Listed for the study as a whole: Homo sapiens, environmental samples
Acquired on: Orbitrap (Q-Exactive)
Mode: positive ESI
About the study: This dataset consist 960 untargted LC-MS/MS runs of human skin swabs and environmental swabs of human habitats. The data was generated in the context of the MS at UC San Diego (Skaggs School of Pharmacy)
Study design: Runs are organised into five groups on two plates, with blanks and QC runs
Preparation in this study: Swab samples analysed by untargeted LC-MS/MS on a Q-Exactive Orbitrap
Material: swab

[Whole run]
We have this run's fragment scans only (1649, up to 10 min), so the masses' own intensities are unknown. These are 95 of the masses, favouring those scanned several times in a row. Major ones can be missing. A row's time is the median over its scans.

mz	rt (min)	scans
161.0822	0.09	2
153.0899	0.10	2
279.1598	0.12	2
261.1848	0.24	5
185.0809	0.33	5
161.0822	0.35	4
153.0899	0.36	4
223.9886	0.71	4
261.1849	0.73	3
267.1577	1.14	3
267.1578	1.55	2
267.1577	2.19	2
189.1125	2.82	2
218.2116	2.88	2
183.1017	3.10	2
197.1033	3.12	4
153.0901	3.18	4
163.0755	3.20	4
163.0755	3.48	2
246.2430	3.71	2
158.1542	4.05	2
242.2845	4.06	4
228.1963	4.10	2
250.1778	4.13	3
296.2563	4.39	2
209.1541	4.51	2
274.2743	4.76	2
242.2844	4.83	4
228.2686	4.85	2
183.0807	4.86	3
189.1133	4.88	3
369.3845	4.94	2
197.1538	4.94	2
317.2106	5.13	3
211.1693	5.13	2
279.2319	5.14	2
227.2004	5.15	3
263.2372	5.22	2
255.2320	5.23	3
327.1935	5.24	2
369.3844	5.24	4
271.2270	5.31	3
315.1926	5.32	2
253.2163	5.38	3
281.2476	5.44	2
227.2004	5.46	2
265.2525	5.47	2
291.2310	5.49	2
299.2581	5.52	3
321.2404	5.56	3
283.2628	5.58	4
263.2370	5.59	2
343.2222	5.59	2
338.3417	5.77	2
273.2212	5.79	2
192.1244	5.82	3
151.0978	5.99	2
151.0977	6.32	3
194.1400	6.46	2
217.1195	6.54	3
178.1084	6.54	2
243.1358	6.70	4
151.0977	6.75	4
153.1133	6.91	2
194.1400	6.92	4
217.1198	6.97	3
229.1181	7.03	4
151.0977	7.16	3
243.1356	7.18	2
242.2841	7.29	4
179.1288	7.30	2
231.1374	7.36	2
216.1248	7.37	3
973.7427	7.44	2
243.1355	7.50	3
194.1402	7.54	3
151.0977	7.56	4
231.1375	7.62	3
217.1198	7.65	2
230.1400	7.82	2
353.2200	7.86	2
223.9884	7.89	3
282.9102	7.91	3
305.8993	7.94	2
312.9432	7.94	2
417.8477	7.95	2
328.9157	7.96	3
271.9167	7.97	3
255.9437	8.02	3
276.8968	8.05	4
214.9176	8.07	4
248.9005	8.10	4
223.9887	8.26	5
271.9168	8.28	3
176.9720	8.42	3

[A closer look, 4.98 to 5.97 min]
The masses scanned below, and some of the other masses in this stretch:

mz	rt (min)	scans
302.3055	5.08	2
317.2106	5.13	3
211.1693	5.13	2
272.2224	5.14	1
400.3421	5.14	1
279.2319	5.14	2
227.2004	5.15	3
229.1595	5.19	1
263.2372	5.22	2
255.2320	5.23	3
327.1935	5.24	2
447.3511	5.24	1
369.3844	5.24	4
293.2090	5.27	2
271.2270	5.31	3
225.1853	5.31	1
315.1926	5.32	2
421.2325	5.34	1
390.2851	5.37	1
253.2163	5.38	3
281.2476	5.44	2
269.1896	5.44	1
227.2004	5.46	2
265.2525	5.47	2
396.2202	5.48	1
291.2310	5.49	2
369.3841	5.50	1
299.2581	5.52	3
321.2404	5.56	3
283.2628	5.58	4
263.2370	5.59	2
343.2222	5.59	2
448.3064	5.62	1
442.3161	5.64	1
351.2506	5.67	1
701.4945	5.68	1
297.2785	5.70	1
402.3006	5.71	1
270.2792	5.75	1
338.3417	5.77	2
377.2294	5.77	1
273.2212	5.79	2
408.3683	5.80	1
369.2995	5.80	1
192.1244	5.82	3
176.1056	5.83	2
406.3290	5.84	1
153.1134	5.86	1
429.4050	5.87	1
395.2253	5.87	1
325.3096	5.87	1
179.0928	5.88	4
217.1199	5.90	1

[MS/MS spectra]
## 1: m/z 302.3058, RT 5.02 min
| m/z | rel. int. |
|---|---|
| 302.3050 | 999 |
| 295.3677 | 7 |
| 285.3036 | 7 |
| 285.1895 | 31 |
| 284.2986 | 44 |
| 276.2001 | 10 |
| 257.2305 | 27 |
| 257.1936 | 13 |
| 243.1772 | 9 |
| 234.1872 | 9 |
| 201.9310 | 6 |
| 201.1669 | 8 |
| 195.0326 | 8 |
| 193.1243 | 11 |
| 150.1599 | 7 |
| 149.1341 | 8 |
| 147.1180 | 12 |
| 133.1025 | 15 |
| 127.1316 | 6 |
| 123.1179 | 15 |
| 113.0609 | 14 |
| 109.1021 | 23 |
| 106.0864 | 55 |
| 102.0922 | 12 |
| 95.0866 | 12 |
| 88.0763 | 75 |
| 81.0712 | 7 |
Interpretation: Ion formula C18H40NO2+; adduct and structure open.

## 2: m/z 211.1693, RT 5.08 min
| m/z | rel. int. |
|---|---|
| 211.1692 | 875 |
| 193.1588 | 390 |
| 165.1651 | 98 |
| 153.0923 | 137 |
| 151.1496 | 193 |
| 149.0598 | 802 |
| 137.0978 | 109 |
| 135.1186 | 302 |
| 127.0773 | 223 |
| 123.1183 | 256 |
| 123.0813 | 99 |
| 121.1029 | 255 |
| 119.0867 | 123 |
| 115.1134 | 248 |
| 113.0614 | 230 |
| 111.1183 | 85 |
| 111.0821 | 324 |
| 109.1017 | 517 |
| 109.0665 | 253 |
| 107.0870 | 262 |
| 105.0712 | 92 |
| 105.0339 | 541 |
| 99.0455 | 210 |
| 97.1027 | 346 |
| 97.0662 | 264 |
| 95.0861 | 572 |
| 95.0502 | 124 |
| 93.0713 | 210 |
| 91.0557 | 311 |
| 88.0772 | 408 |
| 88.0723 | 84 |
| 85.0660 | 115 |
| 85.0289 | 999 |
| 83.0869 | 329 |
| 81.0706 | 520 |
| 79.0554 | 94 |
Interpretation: Ion formula C13H23O2+; adduct and structure open. This scan alone may not settle the call.

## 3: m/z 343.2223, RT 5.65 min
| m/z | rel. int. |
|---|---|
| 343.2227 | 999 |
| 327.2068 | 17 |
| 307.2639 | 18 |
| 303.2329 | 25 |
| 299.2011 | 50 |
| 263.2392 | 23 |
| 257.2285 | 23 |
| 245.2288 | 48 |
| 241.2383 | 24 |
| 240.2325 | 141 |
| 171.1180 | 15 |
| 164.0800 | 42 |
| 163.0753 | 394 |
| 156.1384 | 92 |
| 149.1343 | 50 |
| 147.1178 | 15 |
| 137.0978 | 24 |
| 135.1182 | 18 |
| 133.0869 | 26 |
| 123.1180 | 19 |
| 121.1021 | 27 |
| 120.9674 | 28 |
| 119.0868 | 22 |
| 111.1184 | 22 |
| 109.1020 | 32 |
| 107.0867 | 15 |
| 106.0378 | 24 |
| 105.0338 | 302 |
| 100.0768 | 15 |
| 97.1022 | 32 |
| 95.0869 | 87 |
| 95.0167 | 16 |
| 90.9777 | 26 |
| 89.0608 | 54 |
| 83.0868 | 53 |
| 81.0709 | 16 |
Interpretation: Best ion formula, uncertain: C17H31N2O5+. This scan alone may not settle the call.
Peak assignments:
83.0868 C6H11+
97.1022 C7H13+
105.0338 C7H5O+
109.1020 C8H13+
119.0868 C9H11+
121.1021 C9H13+
123.1180 C9H15+
135.1182 C10H15+
156.1384 C9H18NO+
163.0753 C10H11O2+
240.2325 C15H30NO+
343.2227 C17H31N2O5+ (precursor)

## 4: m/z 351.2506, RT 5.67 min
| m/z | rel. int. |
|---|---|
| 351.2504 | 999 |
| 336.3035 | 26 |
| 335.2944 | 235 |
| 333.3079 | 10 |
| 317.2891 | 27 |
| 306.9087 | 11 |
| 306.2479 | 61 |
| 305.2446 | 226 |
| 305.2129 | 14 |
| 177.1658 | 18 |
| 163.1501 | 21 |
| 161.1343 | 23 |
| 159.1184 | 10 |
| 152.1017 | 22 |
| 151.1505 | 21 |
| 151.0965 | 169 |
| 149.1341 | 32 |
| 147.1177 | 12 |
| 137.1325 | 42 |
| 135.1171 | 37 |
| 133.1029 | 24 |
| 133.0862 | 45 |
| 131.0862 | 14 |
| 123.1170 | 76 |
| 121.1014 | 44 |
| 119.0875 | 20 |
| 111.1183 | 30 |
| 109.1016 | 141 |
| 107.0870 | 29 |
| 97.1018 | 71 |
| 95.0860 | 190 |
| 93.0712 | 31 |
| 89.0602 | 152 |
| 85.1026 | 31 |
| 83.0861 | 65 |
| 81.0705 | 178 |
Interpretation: Ion C19H36NaO4+, likely [M+Na]+ of C19H36O4; structure open.
Peak assignments:
81.0705 C6H9+
83.0861 C6H11+
93.0712 C7H9+
95.0860 C7H11+
97.1018 C7H13+
109.1016 C8H13+
121.1014 C9H13+
123.1170 C9H15+
131.0862 C10H11+
135.1171 C10H15+
137.1325 C10H17+
147.1177 C11H15+
151.0965 C6H15O4+
159.1184 C12H15+
305.2446 C18H34NaO2+ (loss of CH2O2)
351.2504 C19H36NaO4+ (precursor)

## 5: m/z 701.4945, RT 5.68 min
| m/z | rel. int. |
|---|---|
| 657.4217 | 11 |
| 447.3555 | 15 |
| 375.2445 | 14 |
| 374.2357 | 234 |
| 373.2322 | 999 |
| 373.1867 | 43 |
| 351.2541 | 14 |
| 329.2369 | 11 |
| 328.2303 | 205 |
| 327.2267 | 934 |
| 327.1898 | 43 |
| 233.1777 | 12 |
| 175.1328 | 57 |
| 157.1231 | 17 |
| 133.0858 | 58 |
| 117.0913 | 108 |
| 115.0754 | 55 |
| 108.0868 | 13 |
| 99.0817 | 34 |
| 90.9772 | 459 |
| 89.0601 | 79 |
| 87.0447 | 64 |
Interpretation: Fragments with one fitting formula: 89.0601 C4H9O2+, 87.0447 C4H7O2+.

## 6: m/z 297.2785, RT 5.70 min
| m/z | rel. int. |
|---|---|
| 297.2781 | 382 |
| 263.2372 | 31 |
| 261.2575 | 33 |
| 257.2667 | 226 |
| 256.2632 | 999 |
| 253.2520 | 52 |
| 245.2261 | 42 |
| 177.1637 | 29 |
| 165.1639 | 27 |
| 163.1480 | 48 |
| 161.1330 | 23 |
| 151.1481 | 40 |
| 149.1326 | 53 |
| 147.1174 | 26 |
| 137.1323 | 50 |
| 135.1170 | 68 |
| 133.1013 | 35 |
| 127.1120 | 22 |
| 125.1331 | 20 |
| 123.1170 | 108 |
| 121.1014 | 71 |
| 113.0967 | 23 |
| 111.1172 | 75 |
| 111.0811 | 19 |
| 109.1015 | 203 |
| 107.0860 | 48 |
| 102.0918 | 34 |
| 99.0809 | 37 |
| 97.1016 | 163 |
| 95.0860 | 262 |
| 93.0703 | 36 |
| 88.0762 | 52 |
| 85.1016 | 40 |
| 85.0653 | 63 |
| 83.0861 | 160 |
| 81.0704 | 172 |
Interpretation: Ion C19H37O2+, likely [M+H]+ of C19H36O2; structure open.

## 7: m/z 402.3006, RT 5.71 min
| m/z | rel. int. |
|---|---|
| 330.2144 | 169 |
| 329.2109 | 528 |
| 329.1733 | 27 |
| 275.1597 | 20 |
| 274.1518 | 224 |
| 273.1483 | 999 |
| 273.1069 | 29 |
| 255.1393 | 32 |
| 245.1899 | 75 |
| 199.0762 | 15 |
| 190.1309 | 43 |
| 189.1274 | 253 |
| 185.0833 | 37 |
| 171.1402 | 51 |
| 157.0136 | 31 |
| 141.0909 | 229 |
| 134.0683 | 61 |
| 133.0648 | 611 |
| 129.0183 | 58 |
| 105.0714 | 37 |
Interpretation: Formula candidates: C25H40NO3+ 0.86. The first would be C25H39NO3 as [M+H]+. Assuming C25H40NO3+: assigned product ions: 329.2109 C21H29O3+, 273.1483 C17H21O3+, 245.1899 C17H25O+, 189.1274 C13H17O+, 141.0909 C8H13O2+, 133.0648 C9H9O+.

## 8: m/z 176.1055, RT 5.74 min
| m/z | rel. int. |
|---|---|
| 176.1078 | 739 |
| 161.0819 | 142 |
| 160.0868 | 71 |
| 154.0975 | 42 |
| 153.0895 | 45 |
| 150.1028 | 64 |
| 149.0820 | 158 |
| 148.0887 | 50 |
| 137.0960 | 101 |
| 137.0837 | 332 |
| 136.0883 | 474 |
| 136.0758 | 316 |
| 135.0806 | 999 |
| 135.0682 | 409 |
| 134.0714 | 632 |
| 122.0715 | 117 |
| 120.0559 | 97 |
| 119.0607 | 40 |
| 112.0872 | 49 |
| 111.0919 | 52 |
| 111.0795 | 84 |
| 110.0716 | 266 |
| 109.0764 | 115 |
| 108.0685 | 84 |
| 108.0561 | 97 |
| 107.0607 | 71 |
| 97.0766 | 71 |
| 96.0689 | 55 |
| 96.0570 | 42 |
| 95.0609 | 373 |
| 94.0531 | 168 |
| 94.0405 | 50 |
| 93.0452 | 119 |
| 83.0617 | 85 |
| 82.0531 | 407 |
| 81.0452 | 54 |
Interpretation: Fragments with one fitting formula: 160.0868 C9H10N3+, 134.0714 C7H8N3+, 122.0715 C6H8N3+, 120.0559 C6H6N3+, 110.0716 C5H8N3+, 109.0764 C6H9N2+, 107.0607 C6H7N2+, 97.0766 C5H9N2+.

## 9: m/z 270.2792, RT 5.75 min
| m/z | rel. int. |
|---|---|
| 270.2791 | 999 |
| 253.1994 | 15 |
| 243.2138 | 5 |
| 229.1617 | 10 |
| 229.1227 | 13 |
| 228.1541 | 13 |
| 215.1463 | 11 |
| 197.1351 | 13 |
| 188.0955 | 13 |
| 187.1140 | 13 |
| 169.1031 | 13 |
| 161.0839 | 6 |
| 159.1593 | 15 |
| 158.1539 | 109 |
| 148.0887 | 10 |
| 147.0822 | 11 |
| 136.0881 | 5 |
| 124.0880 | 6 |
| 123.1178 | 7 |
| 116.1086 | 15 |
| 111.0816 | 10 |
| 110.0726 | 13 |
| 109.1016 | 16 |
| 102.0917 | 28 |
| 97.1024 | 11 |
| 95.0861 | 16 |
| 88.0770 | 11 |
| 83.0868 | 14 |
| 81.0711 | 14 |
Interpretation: Ion C17H36NO+, likely [M+H]+ of C17H35NO; structure open.
Peak assignments:
81.0711 C6H9+
83.0868 C6H11+
88.0770 C4H10NO+
95.0861 C7H11+
97.1024 C7H13+
102.0917 C5H12NO+
109.1016 C8H13+
111.0816 C7H11O+
123.1178 C9H15+
158.1539 C9H20NO+
270.2791 C17H36NO+ (precursor)
Ranked candidates for C17H35NO [M+H]+:
N-octylnonanamide, CCCCCCCCNC(=O)CCCCCCCC (27%)
7-methyl-N-octyloctanamide, CCCCCCCCNC(=O)CCCCCC(C)C (4%)
other (69%)

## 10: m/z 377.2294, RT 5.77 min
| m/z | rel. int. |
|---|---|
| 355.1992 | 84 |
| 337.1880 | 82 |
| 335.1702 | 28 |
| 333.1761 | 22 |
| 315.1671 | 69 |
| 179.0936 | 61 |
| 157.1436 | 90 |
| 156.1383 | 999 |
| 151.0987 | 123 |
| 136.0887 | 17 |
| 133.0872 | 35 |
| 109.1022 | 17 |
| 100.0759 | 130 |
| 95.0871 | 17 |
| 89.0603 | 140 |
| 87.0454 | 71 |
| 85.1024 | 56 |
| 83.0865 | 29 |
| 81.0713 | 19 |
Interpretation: Best ion formula, uncertain: C20H34NaO5+. Another ion of the same compound would help confirm this. Much of the strong signal is not assigned to this ion.

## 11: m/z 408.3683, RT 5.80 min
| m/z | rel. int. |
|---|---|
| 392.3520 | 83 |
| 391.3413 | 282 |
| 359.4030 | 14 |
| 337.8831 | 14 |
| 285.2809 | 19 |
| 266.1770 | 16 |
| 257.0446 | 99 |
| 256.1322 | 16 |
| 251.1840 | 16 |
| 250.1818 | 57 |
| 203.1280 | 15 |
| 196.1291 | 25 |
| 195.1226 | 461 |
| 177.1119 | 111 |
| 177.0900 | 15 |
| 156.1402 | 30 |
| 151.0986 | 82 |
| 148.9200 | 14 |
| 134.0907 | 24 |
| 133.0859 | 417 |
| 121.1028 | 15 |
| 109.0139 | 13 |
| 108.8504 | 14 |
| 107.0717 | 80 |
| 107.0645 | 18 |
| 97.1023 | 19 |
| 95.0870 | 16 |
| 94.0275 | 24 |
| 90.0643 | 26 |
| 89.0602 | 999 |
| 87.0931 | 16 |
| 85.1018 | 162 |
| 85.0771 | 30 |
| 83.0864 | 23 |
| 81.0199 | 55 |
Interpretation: [M+NH4]+ of C22H46O5; a weak lead is 2-[2-[2-(2-tetradecoxyethoxy)ethoxy]ethoxy]ethanol, CCCCCCCCCCCCCCOCCOCCOCCOCCO or something close to it. Class: Organooxygen compounds.
Peak assignments:
85.1018 C6H13+
195.1226 C8H19O5+
391.3413 C22H47O5+ (loss of NH3)

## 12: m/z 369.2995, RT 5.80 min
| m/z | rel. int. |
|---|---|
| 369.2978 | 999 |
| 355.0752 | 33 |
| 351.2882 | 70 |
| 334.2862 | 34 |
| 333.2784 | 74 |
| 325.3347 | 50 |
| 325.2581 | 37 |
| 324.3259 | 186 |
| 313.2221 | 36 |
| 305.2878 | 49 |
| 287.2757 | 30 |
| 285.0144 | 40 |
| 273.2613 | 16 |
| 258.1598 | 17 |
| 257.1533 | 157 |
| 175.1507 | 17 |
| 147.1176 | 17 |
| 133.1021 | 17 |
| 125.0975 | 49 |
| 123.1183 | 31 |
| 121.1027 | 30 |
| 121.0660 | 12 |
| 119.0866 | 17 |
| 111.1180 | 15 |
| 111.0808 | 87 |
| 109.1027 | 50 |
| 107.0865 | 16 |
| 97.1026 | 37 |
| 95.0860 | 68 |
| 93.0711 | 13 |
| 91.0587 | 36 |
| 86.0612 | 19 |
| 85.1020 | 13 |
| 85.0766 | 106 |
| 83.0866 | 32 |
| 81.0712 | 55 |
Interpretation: Precursor loses 2 H2O to 333.2784. Fragments with one fitting formula: 147.1176 C11H15+, 133.1021 C10H13+, 121.0660 C8H9O+, 119.0866 C9H11+, 111.1180 C8H15+, 107.0865 C8H11+, 95.0860 C7H11+, 93.0711 C7H9+, 86.0612 C4H8NO+, 85.1020 C6H13+, 85.0766 C4H9N2+, 83.0866 C6H11+.

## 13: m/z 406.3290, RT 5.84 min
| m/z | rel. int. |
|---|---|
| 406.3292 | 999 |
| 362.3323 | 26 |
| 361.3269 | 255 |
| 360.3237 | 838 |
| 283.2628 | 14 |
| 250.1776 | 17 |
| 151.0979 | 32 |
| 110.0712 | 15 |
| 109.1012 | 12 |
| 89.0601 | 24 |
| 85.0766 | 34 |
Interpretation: Ion C23H45NNaO3+, likely [M+Na]+ of C23H45NO3; structure open. Another ion of the same compound would help confirm this.
Peak assignments:
360.3237 C22H43NNaO+ (loss of CH2O2)
406.3292 C23H45NNaO3+ (precursor)

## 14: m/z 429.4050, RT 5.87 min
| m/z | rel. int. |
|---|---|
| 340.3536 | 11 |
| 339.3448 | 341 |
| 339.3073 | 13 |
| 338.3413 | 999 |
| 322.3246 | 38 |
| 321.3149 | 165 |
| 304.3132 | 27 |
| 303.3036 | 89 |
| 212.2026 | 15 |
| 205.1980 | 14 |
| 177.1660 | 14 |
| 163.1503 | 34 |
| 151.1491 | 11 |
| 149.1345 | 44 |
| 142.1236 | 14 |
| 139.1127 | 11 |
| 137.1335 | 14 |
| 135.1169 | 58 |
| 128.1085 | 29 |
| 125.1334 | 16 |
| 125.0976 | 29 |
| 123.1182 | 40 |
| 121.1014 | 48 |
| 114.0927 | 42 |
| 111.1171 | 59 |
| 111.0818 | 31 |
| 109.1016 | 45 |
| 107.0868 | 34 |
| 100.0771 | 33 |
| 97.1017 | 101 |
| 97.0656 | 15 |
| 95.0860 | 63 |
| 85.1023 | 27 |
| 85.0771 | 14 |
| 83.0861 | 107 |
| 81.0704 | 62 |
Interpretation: Precursor loses C3H9NO2 to 338.3413. Fragments with one fitting formula: 135.1169 C10H15+, 111.1171 C8H15+, 97.1017 C7H13+, 95.0860 C7H11+, 83.0861 C6H11+, 81.0704 C6H9+.

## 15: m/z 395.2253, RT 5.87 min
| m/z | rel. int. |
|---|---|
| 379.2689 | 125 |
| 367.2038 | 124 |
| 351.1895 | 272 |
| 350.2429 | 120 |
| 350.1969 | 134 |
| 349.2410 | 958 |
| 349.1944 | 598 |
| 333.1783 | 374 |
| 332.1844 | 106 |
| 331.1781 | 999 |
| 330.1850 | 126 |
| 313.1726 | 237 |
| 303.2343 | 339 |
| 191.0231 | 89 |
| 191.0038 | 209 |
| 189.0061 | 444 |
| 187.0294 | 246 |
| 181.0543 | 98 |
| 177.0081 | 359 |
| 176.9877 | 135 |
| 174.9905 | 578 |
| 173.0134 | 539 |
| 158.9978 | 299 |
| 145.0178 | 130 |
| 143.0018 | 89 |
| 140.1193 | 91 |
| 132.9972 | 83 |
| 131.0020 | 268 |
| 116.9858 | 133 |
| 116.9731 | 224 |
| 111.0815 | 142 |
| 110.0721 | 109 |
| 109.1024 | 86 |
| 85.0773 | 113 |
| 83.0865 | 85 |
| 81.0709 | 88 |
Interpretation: Reads as calcium adduct ion (CaC16H39N2O4S+).

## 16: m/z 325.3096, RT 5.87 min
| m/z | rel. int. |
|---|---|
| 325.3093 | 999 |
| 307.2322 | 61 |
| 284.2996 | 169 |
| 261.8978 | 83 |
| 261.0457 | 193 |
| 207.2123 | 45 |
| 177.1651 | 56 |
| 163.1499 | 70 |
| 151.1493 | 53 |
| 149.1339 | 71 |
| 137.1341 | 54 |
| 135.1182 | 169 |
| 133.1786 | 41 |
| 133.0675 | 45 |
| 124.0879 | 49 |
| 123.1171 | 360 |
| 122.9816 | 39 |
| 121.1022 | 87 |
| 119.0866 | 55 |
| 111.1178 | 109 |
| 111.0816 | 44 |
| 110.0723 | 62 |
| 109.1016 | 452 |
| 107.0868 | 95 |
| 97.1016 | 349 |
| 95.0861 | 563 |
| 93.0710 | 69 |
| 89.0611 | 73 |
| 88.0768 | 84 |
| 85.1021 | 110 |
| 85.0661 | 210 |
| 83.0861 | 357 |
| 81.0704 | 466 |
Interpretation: Ion C21H41O2+, likely [M+H]+ of C21H40O2; structure open.
Peak assignments:
81.0704 C6H9+
83.0861 C6H11+
85.0661 C5H9O+
85.1021 C6H13+
93.0710 C7H9+
95.0861 C7H11+
97.1016 C7H13+
107.0868 C8H11+
109.1016 C8H13+
111.0816 C7H11O+
111.1178 C8H15+
119.0866 C9H11+
121.1022 C9H13+
123.1171 C9H15+
135.1182 C10H15+
149.1339 C11H17+
151.1493 C11H19+
177.1651 C13H21+
207.2123 C15H27+
325.3093 C21H41O2+ (precursor)

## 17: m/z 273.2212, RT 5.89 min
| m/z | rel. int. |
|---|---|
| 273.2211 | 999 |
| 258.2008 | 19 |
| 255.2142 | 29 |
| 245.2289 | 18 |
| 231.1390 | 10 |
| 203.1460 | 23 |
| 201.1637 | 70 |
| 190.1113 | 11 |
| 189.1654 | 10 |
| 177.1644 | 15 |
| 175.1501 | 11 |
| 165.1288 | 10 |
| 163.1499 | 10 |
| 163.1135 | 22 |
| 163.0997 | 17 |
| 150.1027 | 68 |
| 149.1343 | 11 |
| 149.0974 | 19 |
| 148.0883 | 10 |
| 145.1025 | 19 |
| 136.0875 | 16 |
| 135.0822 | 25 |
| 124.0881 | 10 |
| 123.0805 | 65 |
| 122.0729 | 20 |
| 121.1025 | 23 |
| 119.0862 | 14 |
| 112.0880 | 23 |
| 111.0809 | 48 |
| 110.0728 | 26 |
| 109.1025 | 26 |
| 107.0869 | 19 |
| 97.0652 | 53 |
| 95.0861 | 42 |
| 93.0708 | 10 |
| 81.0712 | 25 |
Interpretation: Ion C19H29O+, likely [M+H]+ of C19H28O; structure open.
Peak assignments:
81.0712 C6H9+
93.0708 C7H9+
95.0861 C7H11+
97.0652 C6H9O+
109.1025 C8H13+
111.0809 C7H11O+
119.0862 C9H11+
121.1025 C9H13+
122.0729 C8H10O+•
123.0805 C8H11O+
145.1025 C11H13+
148.0883 C10H12O+•
149.0974 C10H13O+
165.1288 C11H17O+
177.1644 C13H21+ (loss of C6H8O)
189.1654 C14H21+ (loss of C5H8O)
201.1637 C15H21+ (loss of C4H8O)
273.2211 C19H29O+ (precursor)

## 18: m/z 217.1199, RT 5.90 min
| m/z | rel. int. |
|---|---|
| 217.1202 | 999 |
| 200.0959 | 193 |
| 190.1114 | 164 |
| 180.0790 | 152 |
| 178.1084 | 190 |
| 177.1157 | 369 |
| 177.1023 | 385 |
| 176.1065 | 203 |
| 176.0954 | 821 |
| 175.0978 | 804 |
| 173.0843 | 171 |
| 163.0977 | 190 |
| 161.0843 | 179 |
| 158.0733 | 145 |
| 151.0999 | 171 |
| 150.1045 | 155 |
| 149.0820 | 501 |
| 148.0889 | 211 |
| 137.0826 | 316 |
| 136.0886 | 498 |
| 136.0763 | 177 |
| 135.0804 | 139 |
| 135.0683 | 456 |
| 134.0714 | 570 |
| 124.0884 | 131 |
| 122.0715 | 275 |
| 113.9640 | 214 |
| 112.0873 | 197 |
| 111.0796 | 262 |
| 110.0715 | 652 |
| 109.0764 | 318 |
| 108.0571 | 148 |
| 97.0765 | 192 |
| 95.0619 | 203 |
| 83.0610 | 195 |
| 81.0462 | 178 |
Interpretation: Best ion formula, uncertain: C10H13N6+. This scan alone may not settle the call.

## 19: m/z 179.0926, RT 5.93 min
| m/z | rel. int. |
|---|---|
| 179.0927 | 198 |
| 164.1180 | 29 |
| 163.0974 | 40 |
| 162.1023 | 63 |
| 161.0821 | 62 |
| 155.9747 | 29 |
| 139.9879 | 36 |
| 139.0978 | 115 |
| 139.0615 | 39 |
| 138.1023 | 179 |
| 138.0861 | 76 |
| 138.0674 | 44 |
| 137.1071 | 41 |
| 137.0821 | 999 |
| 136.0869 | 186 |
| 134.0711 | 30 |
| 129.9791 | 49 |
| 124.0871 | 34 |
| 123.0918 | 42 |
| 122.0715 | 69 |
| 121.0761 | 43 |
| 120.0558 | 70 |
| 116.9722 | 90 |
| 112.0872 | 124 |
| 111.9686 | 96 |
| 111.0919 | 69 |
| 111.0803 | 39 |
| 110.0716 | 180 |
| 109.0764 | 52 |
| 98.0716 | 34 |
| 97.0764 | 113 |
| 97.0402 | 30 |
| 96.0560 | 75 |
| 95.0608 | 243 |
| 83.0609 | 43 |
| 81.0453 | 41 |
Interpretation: Ion C8H11N4O+, likely [M+H]+ of C8H10N4O; structure open.
Peak assignments:
81.0453 C4H5N2+ (loss of C4H6N2O)
83.0609 C4H7N2+ (loss of C4H4N2O)
95.0608 C5H7N2+ (loss of C3H4N2O)
96.0560 C4H6N3+ (loss of C4H5NO)
97.0764 C5H9N2+ (loss of C3H2N2O)
109.0764 C6H9N2+ (loss of C2H2N2O)
110.0716 C5H8N3+ (loss of C3H3NO)
111.0919 C6H11N2+ (loss of C2N2O)
112.0872 C5H10N3+ (loss of C3HNO)
120.0558 C6H6N3+ (loss of C2H5NO)
121.0761 C7H9N2+ (loss of CH2N2O)
122.0715 C6H8N3+ (loss of C2H3NO)
123.0918 C7H11N2+ (loss of CN2O)
136.0869 C7H10N3+ (loss of HNCO)
137.0821 C6H9N4+ (loss of C2H2O)
138.0674 C6H8N3O+ (loss of C2H3N)
161.0821 C8H9N4+ (loss of H2O)
179.0927 C8H11N4O+ (precursor)

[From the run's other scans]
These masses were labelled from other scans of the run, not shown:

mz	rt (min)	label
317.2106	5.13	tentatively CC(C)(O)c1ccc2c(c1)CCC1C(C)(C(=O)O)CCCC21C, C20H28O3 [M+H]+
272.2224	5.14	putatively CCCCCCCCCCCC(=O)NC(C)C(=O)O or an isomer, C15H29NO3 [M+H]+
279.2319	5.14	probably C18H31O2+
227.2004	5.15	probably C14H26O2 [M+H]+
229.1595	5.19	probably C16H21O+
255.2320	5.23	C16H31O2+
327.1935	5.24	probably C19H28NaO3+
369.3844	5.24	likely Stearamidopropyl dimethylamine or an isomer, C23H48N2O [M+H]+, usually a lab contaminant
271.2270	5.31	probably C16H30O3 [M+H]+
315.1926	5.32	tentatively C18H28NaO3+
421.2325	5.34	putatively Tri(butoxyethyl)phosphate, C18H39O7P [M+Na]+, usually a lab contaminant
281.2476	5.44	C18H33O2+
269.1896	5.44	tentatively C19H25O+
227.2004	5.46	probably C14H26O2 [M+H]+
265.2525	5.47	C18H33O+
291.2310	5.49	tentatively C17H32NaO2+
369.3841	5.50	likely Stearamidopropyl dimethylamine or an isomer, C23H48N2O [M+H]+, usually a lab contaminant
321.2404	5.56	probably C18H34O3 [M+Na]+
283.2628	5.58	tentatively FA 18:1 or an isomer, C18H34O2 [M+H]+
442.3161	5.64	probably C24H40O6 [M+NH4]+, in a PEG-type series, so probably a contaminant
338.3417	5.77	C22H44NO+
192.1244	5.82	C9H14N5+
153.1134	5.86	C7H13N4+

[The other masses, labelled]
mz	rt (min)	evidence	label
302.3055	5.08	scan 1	probably C18H40NO2+
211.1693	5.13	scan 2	probably C13H23O2+
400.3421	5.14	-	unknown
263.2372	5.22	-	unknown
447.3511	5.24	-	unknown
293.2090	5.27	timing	probably [M+Na]+ of the molecule that gives 271.2270 (C16H30O3)
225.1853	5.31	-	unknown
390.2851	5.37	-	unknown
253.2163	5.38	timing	probably [M+H-H2O]+ of the molecule that gives 271.2270 (C16H30O3)
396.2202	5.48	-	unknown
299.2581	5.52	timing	probably [M+H]+ of the molecule that gives 321.2404 (C18H34O3)
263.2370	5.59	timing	probably [M+H-2H2O]+ of the molecule that gives 321.2404 (C18H34O3)
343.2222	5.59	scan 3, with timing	tentatively C17H31N2O5+, though it may just be [M+2Na-H]+ of the molecule that gives 321.2404 (C18H34O3)
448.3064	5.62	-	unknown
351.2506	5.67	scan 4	probably C19H36O4 [M+Na]+
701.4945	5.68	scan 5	unknown
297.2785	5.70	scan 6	probably C19H36O2 [M+H]+
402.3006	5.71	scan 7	unknown
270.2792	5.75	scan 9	probably C17H35NO [M+H]+
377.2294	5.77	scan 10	tentatively C20H34NaO5+ (the spectrum may be mixed)
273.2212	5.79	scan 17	probably C19H28O [M+H]+
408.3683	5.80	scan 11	tentatively 2-[2-[2-(2-tetradecoxyethoxy)ethoxy]ethoxy]ethanol or an isomer, C22H46O5 [M+NH4]+, usually a lab contaminant
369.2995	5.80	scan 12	unknown
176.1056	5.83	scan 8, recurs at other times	unknown (perhaps background, or a peak's tail)
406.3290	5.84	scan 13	probably C23H45NO3 [M+Na]+
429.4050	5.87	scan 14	unknown
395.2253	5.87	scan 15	probably a calcium adduct ion
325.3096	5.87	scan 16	probably C21H40O2 [M+H]+
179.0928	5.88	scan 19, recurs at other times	probably C8H10N4O [M+H]+ (perhaps background, or a peak's tail)
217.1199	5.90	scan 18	tentatively C10H13N6+

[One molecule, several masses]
- At 5.31 min, 3 masses probably come from one molecule, C16H30O3: 271.2270 [M+H]+, 293.2090 [M+Na]+ and 253.2163 [M+H-H2O]+.
- At 5.56 min, 3 masses probably come from one molecule, C18H34O3: 321.2404 [M+Na]+, 299.2581 [M+H]+ and 263.2370 [M+H-2H2O]+.